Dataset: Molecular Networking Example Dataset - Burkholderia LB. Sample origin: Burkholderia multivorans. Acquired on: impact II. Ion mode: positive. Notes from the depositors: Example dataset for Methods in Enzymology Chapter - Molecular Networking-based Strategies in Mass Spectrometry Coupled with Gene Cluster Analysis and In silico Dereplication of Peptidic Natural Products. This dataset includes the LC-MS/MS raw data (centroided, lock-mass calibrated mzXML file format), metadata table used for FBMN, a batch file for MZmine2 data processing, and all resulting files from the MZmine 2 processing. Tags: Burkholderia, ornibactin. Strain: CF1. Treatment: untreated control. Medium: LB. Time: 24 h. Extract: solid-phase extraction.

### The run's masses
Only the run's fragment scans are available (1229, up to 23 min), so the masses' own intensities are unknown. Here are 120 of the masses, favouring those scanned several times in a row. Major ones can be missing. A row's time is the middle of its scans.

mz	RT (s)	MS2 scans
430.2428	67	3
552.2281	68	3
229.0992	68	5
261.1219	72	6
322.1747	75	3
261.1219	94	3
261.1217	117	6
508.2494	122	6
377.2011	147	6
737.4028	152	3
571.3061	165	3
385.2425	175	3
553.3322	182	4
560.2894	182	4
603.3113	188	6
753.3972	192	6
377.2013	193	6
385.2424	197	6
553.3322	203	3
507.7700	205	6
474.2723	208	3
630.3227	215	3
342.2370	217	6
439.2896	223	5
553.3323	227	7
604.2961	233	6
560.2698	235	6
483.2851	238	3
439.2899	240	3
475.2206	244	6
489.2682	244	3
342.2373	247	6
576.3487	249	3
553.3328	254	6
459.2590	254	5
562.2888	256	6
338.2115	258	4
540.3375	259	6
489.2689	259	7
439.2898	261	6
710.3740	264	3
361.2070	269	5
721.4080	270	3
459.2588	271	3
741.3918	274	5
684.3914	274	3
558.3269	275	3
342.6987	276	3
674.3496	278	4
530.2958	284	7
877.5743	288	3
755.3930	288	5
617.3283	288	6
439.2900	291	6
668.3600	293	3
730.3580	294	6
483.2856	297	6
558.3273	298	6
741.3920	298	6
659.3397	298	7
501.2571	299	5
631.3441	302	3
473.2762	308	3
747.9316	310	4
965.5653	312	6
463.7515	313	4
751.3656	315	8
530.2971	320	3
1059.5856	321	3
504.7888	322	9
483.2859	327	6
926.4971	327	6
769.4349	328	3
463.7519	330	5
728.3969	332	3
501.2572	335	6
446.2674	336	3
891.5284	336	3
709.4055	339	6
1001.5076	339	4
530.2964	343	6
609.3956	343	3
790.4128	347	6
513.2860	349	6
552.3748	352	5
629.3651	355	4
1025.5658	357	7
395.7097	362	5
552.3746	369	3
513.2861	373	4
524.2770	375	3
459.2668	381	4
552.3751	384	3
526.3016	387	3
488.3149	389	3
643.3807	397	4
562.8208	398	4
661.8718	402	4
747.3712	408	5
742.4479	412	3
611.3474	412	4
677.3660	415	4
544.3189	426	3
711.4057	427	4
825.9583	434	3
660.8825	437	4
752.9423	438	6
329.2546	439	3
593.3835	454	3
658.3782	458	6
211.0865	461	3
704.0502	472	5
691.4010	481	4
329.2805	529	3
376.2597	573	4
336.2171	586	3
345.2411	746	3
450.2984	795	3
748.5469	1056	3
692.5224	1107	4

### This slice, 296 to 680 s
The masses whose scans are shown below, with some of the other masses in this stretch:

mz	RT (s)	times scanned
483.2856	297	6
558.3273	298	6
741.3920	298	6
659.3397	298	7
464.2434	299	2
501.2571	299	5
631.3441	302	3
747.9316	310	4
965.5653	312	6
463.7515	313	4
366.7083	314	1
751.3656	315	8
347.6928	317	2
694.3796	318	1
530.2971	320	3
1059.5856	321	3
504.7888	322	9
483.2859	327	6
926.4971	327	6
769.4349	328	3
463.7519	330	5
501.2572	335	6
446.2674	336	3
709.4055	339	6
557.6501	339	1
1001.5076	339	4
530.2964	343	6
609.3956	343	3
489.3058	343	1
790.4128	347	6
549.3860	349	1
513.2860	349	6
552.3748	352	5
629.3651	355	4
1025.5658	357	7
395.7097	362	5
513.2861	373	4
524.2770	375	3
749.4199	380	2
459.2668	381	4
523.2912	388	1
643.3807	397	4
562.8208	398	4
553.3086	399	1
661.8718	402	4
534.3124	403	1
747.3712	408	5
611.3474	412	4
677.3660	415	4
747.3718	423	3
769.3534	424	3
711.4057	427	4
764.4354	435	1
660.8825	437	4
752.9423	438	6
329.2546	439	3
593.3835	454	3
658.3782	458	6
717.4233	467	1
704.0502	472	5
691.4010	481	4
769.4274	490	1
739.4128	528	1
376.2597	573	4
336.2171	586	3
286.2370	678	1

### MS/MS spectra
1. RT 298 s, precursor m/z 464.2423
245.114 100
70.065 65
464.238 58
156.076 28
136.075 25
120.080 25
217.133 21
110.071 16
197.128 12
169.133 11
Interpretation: By mass alone: 70.065 C4H8N+.

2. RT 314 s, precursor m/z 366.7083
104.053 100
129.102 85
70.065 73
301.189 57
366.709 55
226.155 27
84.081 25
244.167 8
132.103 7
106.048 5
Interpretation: By mass alone: 106.048 C3H8NO3+, 84.081 C5H10N+, 70.065 C4H8N+.

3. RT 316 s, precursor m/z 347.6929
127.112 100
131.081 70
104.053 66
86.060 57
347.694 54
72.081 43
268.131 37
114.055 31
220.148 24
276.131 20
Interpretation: By mass alone: 86.060 C4H8NO+, 72.081 C4H10N+.

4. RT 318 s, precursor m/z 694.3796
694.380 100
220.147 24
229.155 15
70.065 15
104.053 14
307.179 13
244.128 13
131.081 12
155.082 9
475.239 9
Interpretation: Ion formula probably C29H56N7O10S+.
Peak formulas, by exact mass: 70.065 C4H8N+ | 104.053 C4H10NS+ | 131.081 C5H11N2O2+ | 155.082 C7H11N2O2+ | 220.147 C9H22N3OS+ | 229.155 C11H21N2O3+ | 694.380 precursor

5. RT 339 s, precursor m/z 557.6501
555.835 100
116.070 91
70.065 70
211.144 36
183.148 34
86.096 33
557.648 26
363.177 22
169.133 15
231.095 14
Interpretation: By mass alone: 116.070 C5H10NO2+, 86.096 C5H12N+, 70.065 C4H8N+.

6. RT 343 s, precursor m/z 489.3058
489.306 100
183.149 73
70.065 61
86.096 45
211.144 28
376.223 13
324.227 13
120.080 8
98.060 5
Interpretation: Ion C26H41N4O5+, likely [M+H]+ of C26H40N4O5; structure open. Likely class: Polypeptides.
Peak formulas, by exact mass: 70.065 C4H8N+ | 86.096 C5H12N+ | 98.060 C5H8NO+ | 120.080 C8H10N+ | 211.144 C11H19N2O2+ | 324.227 C17H30N3O3+ | 489.306 precursor
Structure candidates for C26H40N4O5 [M+H]+, most likely first: 5% CCC(C)C(NC(=O)C(NC(=O)C1CCCN1C(=O)C(N)Cc1ccccc1)C(C)CC)C(=O)O (in silico) | 5% CCC(C)C(NC(=O)C1CCCN1C(=O)C(N)Cc1ccccc1)C(=O)NC(CC(C)C)C(=O)O (in silico) | 90% something else

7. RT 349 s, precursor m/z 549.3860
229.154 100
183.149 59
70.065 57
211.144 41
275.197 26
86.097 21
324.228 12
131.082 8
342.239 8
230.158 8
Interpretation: By mass alone: 86.097 C5H12N+, 70.065 C4H8N+.

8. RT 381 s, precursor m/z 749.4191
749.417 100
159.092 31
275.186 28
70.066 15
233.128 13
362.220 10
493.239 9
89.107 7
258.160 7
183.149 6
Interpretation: By mass alone: 89.107 C4H13N2+, 70.066 C4H8N+.

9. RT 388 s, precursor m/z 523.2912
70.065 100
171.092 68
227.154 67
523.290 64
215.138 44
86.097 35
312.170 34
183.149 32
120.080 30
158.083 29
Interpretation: By mass alone: 86.097 C5H12N+, 70.065 C4H8N+.

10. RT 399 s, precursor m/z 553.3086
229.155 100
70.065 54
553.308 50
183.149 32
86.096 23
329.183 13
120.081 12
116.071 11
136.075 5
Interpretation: By mass alone: 116.071 C5H10NO2+, 86.096 C5H12N+, 70.065 C4H8N+.

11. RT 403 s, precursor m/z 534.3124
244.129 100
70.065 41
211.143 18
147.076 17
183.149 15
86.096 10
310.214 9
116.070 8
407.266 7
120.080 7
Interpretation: By mass alone: 116.070 C5H10NO2+, 86.096 C5H12N+, 70.065 C4H8N+.

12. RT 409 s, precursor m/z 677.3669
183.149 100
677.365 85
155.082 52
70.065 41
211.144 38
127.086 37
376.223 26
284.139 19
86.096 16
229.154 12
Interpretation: Ion C36H49N6O7+, likely [M+H]+ of C36H48N6O7; structure open. Likely class: Polypeptides.
Peak formulas, by exact mass: 70.065 C4H8N+ | 86.096 C5H12N+ | 127.086 C6H11N2O+ | 155.082 C7H11N2O2+ | 211.144 C11H19N2O2+ | 229.154 C11H21N2O3+ | 284.139 C16H18N3O2+ | 677.365 precursor
Structure candidates for C36H48N6O7 [M+H]+, most likely first: 11% CC(C)CC(NC(=O)C1CCCN1C(=O)C(Cc1ccccc1)NC(=O)C1CCCN1C(=O)CN)C(=O)NC(Cc1ccccc1)C(=O)O (in silico) | 5% CCC(C)C(NC(=O)C1CCCN1C(=O)C(Cc1ccccc1)NC(=O)C1CCCN1C(=O)CN)C(=O)NC(Cc1ccccc1)C(=O)O (in silico) | 84% something else

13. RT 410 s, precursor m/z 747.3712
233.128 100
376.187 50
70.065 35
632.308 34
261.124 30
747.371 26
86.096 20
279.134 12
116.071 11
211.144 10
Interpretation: Ion C39H51N6O9+, likely [M+H]+ of C39H50N6O9; structure open. Likely class: Polypeptides.
Peak formulas, by exact mass: 70.065 C4H8N+ | 86.096 C5H12N+ | 116.071 C5H10NO2+ | 211.144 C11H19N2O2+ | 233.128 C13H17N2O2+ | 261.124 C14H17N2O3+ | 632.308 C34H42N5O7+ | 747.371 precursor
Structure candidates for C39H50N6O9 [M+H]+, most likely first: 16% CC(C)CC(NC(=O)C(Cc1ccccc1)NC(=O)C1CCC(=O)N1)C(=O)N1CCCC1C(=O)NC(Cc1ccc(O)cc1)C(=O)N1CCCC1C(=O)O (in silico) | 84% something else

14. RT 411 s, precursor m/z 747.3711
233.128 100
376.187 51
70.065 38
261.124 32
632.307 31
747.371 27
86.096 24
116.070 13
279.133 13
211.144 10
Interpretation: Ion C39H51N6O9+, likely [M+H]+ of C39H50N6O9; structure open. Likely class: Polypeptides.
Peak formulas, by exact mass: 70.065 C4H8N+ | 86.096 C5H12N+ | 116.070 C5H10NO2+ | 211.144 C11H19N2O2+ | 233.128 C13H17N2O2+ | 261.124 C14H17N2O3+ | 632.307 C34H42N5O7+ | 747.371 precursor
Structure candidates for C39H50N6O9 [M+H]+, most likely first: 16% CC(C)CC(NC(=O)C(Cc1ccccc1)NC(=O)C1CCC(=O)N1)C(=O)N1CCCC1C(=O)NC(Cc1ccc(O)cc1)C(=O)N1CCCC1C(=O)O (in silico) | 84% something else

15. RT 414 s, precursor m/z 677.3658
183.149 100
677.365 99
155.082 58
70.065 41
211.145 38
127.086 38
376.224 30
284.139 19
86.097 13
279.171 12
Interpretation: Ion C36H49N6O7+, likely [M+H]+ of C36H48N6O7; structure open. Likely class: Polypeptides.
Peak formulas, by exact mass: 70.065 C4H8N+ | 86.097 C5H12N+ | 127.086 C6H11N2O+ | 155.082 C7H11N2O2+ | 211.145 C11H19N2O2+ | 279.171 C15H23N2O3+ | 284.139 C16H18N3O2+ | 677.365 precursor
Structure candidates for C36H48N6O7 [M+H]+, most likely first: 11% CC(C)CC(NC(=O)C1CCCN1C(=O)C(Cc1ccccc1)NC(=O)C1CCCN1C(=O)CN)C(=O)NC(Cc1ccccc1)C(=O)O (in silico) | 5% CCC(C)C(NC(=O)C1CCCN1C(=O)C(Cc1ccccc1)NC(=O)C1CCCN1C(=O)CN)C(=O)NC(Cc1ccccc1)C(=O)O (in silico) | 84% something else

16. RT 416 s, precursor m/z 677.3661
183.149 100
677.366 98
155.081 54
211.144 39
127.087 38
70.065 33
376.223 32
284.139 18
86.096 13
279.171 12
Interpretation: Ion C36H49N6O7+, likely [M+H]+ of C36H48N6O7; structure open. Likely class: Polypeptides.
Peak formulas, by exact mass: 70.065 C4H8N+ | 86.096 C5H12N+ | 127.087 C6H11N2O+ | 155.081 C7H11N2O2+ | 211.144 C11H19N2O2+ | 279.171 C15H23N2O3+ | 284.139 C16H18N3O2+ | 677.366 precursor
Structure candidates for C36H48N6O7 [M+H]+, most likely first: 11% CC(C)CC(NC(=O)C1CCCN1C(=O)C(Cc1ccccc1)NC(=O)C1CCCN1C(=O)CN)C(=O)NC(Cc1ccccc1)C(=O)O (in silico) | 5% CCC(C)C(NC(=O)C1CCCN1C(=O)C(Cc1ccccc1)NC(=O)C1CCCN1C(=O)CN)C(=O)NC(Cc1ccccc1)C(=O)O (in silico) | 84% something else

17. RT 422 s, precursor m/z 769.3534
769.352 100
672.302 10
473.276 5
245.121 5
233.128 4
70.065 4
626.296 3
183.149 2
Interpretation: Ion C39H50N6NaO9+, likely [M+Na]+ of C39H50N6O9; structure open. Likely class: Polypeptides. This ion alone may not settle the call.
Peak formulas, by exact mass: 70.065 C4H8N+ | 769.352 precursor

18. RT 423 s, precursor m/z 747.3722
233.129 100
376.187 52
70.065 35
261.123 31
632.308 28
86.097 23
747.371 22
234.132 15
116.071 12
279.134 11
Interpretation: Appears at about the same time as scan 17, and the two masses fit one molecule, C39H50N6O9, as [M+Na]+ there and [M+H]+ here. That would make the ion C39H51N6O9+.
Peak formulas, by exact mass: 70.065 C4H8N+ | 86.097 C5H12N+ | 116.071 C5H10NO2+ | 233.129 C13H17N2O2+ | 261.123 C14H17N2O3+ | 632.308 C34H42N5O7+ | 747.371 precursor
Structure candidates for C39H50N6O9 [M+H]+, most likely first: 16% CC(C)CC(NC(=O)C(Cc1ccccc1)NC(=O)C1CCC(=O)N1)C(=O)N1CCCC1C(=O)NC(Cc1ccc(O)cc1)C(=O)N1CCCC1C(=O)O (in silico) | 84% something else

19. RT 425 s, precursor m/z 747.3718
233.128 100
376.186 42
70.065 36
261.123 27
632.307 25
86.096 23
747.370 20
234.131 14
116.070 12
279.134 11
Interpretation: Comes out with scan 17, and the two masses fit one molecule, C39H50N6O9, as [M+Na]+ there and [M+H]+ here. So this ion is probably C39H51N6O9+.
Peak formulas, by exact mass: 70.065 C4H8N+ | 86.096 C5H12N+ | 116.070 C5H10NO2+ | 233.128 C13H17N2O2+ | 261.123 C14H17N2O3+ | 632.307 C34H42N5O7+ | 747.370 precursor
Structure candidates for C39H50N6O9 [M+H]+, most likely first: 16% CC(C)CC(NC(=O)C(Cc1ccccc1)NC(=O)C1CCC(=O)N1)C(=O)N1CCCC1C(=O)NC(Cc1ccc(O)cc1)C(=O)N1CCCC1C(=O)O (in silico) | 84% something else

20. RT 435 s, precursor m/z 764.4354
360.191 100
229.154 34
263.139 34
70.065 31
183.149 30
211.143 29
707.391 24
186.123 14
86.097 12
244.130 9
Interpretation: By mass alone: 86.097 C5H12N+, 70.065 C4H8N+.

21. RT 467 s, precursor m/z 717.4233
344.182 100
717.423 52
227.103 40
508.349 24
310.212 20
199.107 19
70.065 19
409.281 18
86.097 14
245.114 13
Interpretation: By mass alone: 86.097 C5H12N+, 70.065 C4H8N+.

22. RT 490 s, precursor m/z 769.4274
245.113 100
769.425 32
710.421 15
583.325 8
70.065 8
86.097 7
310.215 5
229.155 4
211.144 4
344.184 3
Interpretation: By mass alone: 86.097 C5H12N+, 70.065 C4H8N+.

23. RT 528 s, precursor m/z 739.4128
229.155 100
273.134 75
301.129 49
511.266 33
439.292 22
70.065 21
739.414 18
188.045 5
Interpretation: Ion C37H55N8O8+, likely [M+H]+ of C37H54N8O8; structure open. Likely class: Carboxylic acids and derivatives.
Peak formulas, by exact mass: 70.065 C4H8N+ | 188.045 C9H6N3O2+ | 229.155 C11H21N2O3+ | 739.414 precursor

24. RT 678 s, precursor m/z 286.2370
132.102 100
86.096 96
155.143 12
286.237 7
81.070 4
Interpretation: Tentatively 2-(decanoylamino)hexanoic acid, CCCCCCCCCC(=O)NC(CCCC)C(=O)O or a related isomer (C16H31NO3, [M+H]+).
Peak formulas, by exact mass: 81.070 C6H9+ | 86.096 C5H12N+ | 132.102 C6H14NO2+ | 155.143 C10H19O+ | 286.237 precursor

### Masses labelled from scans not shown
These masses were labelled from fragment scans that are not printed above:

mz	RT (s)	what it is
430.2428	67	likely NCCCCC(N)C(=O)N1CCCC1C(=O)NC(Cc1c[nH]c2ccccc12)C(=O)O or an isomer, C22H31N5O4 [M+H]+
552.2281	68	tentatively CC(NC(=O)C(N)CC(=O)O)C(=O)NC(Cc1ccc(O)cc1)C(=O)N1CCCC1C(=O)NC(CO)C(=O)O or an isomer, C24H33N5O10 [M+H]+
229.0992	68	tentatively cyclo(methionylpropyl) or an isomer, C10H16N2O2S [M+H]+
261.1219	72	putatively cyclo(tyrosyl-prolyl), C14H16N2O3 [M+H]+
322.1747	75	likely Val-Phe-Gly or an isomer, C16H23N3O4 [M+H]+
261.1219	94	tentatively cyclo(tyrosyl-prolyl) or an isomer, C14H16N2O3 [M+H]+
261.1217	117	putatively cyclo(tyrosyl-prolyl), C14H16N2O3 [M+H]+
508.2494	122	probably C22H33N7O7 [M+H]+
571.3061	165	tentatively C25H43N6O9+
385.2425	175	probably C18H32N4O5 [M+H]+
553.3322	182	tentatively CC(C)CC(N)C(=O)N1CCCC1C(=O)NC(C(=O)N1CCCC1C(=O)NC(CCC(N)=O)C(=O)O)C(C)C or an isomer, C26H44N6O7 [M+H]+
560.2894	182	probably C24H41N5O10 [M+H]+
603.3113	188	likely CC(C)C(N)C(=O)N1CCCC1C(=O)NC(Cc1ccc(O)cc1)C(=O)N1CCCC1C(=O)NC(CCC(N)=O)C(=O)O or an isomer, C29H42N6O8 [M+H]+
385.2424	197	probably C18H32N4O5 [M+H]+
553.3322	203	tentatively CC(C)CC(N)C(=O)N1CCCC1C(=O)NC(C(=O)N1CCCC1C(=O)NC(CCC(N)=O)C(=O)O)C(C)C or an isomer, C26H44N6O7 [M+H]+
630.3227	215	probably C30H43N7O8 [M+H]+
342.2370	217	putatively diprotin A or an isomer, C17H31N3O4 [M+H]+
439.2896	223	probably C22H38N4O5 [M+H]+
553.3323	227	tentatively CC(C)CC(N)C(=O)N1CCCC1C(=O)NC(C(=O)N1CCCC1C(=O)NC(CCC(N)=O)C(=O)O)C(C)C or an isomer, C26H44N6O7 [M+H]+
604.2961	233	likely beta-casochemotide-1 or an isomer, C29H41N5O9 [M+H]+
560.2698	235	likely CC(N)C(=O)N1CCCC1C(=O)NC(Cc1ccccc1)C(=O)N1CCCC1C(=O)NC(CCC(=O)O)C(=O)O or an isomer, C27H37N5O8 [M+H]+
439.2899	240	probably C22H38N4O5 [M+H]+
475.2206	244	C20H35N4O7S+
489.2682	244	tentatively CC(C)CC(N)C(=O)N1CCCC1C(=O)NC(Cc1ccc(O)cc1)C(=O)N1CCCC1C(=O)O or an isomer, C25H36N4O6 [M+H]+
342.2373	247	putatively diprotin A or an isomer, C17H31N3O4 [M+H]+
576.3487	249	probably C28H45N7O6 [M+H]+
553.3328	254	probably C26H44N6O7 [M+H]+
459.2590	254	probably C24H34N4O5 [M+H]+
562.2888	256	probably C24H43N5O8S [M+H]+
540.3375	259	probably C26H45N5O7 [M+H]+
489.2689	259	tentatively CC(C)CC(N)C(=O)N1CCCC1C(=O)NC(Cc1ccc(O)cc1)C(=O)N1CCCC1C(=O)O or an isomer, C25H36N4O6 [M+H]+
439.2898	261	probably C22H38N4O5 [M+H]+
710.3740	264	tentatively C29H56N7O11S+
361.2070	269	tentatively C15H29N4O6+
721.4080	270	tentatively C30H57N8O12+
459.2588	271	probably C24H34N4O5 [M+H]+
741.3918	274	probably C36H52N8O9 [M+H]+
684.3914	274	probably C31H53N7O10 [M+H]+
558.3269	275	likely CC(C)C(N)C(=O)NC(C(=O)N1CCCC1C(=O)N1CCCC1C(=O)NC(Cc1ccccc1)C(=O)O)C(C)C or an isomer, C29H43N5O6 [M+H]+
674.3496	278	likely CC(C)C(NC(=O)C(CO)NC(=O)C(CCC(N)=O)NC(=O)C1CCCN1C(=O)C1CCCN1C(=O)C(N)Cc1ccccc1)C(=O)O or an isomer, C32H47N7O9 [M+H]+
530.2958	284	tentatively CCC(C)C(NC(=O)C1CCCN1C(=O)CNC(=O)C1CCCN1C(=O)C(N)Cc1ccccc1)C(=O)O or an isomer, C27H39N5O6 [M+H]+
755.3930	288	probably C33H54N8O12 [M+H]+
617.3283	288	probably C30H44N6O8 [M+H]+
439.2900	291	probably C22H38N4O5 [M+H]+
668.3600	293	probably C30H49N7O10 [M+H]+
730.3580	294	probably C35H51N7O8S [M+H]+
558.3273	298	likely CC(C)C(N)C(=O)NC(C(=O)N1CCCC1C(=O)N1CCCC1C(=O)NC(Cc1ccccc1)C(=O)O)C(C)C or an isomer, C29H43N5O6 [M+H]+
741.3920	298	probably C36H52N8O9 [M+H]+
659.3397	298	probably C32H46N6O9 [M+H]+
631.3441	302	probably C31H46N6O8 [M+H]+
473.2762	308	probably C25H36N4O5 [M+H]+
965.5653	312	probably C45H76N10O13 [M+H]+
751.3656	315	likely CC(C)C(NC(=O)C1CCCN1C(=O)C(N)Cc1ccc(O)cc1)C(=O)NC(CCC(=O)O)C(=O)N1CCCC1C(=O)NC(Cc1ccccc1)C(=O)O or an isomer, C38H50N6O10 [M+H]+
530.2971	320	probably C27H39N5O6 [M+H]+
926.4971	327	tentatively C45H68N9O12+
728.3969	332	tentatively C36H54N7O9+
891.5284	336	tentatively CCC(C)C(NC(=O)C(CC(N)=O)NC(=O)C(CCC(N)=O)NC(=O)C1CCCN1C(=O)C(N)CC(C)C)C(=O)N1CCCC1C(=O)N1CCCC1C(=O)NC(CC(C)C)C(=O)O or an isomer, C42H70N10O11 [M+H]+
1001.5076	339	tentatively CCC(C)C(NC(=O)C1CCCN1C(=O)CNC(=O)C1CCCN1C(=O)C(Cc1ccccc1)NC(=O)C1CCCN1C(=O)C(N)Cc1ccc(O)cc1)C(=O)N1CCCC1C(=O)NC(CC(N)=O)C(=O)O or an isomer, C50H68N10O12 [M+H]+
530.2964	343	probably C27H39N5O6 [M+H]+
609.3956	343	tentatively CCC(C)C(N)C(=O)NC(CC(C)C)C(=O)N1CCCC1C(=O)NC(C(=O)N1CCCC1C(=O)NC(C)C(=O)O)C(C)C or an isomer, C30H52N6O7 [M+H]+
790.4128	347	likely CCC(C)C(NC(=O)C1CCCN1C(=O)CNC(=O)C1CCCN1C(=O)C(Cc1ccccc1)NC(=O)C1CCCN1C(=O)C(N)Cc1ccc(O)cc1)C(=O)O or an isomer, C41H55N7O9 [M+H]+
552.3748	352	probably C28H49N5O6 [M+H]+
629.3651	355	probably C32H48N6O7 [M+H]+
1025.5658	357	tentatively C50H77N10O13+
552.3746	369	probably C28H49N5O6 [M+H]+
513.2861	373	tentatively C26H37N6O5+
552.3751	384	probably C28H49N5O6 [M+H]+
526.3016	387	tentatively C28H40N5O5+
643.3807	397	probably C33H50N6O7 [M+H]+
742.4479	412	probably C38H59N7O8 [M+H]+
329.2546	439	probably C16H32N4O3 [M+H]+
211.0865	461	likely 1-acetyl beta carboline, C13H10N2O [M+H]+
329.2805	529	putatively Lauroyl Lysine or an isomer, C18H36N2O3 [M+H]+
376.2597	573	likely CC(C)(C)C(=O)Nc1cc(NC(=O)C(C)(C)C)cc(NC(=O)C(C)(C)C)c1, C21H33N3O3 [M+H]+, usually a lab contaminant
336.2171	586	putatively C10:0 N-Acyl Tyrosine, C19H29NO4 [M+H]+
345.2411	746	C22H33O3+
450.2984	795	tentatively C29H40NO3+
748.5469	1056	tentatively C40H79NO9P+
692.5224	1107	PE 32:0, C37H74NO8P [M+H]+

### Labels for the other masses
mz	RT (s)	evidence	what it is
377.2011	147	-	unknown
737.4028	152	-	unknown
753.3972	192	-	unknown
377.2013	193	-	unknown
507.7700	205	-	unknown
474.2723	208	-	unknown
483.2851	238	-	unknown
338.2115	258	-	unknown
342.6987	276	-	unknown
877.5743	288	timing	probably [2M+H]+ of the molecule that gives 439.2900 (C22H38N4O5)
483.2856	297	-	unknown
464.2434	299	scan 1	unknown
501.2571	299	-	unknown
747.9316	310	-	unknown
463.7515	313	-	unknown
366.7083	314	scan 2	unknown
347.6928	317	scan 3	unknown
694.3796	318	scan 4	tentatively C29H56N7O10S+
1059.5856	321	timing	probably [2M+H]+ of the molecule that gives 530.2971 (C27H39N5O6)
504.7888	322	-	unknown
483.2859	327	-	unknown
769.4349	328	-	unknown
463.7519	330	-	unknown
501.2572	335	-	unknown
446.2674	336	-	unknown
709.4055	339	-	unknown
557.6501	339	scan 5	unknown
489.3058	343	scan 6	probably C26H40N4O5 [M+H]+
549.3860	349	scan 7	unknown
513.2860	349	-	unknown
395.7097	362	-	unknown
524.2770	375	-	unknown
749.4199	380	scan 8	unknown
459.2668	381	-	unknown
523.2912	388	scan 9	unknown
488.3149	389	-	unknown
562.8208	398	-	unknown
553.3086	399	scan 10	unknown
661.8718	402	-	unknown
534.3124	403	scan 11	unknown
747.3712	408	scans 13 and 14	probably C39H50N6O9 [M+H]+
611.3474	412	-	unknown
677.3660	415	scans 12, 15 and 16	probably C36H48N6O7 [M+H]+
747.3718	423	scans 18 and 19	probably C39H50N6O9 [M+H]+
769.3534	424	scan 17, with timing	probably [M+Na]+ of the molecule that gives 747.3718 (C39H50N6O9)
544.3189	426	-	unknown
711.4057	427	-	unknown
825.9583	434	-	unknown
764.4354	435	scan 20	unknown
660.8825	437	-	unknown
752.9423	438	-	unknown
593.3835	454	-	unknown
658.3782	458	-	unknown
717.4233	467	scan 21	unknown
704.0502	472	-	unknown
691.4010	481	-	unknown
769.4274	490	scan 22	unknown
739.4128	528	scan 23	probably C37H54N8O8 [M+H]+
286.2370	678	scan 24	tentatively 2-(decanoylamino)hexanoic acid or an isomer, C16H31NO3 [M+H]+

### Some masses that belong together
- At 291 s, 2 masses probably come from one molecule, C22H38N4O5: 439.2900 [M+H]+ and 877.5743 [2M+H]+.
- At 320 s, 2 masses probably come from one molecule, C27H39N5O6: 530.2971 [M+H]+ and 1059.5856 [2M+H]+.
- At 423 s, 2 masses probably come from one molecule, C39H50N6O9: 747.3718 [M+H]+ and 769.3534 [M+Na]+.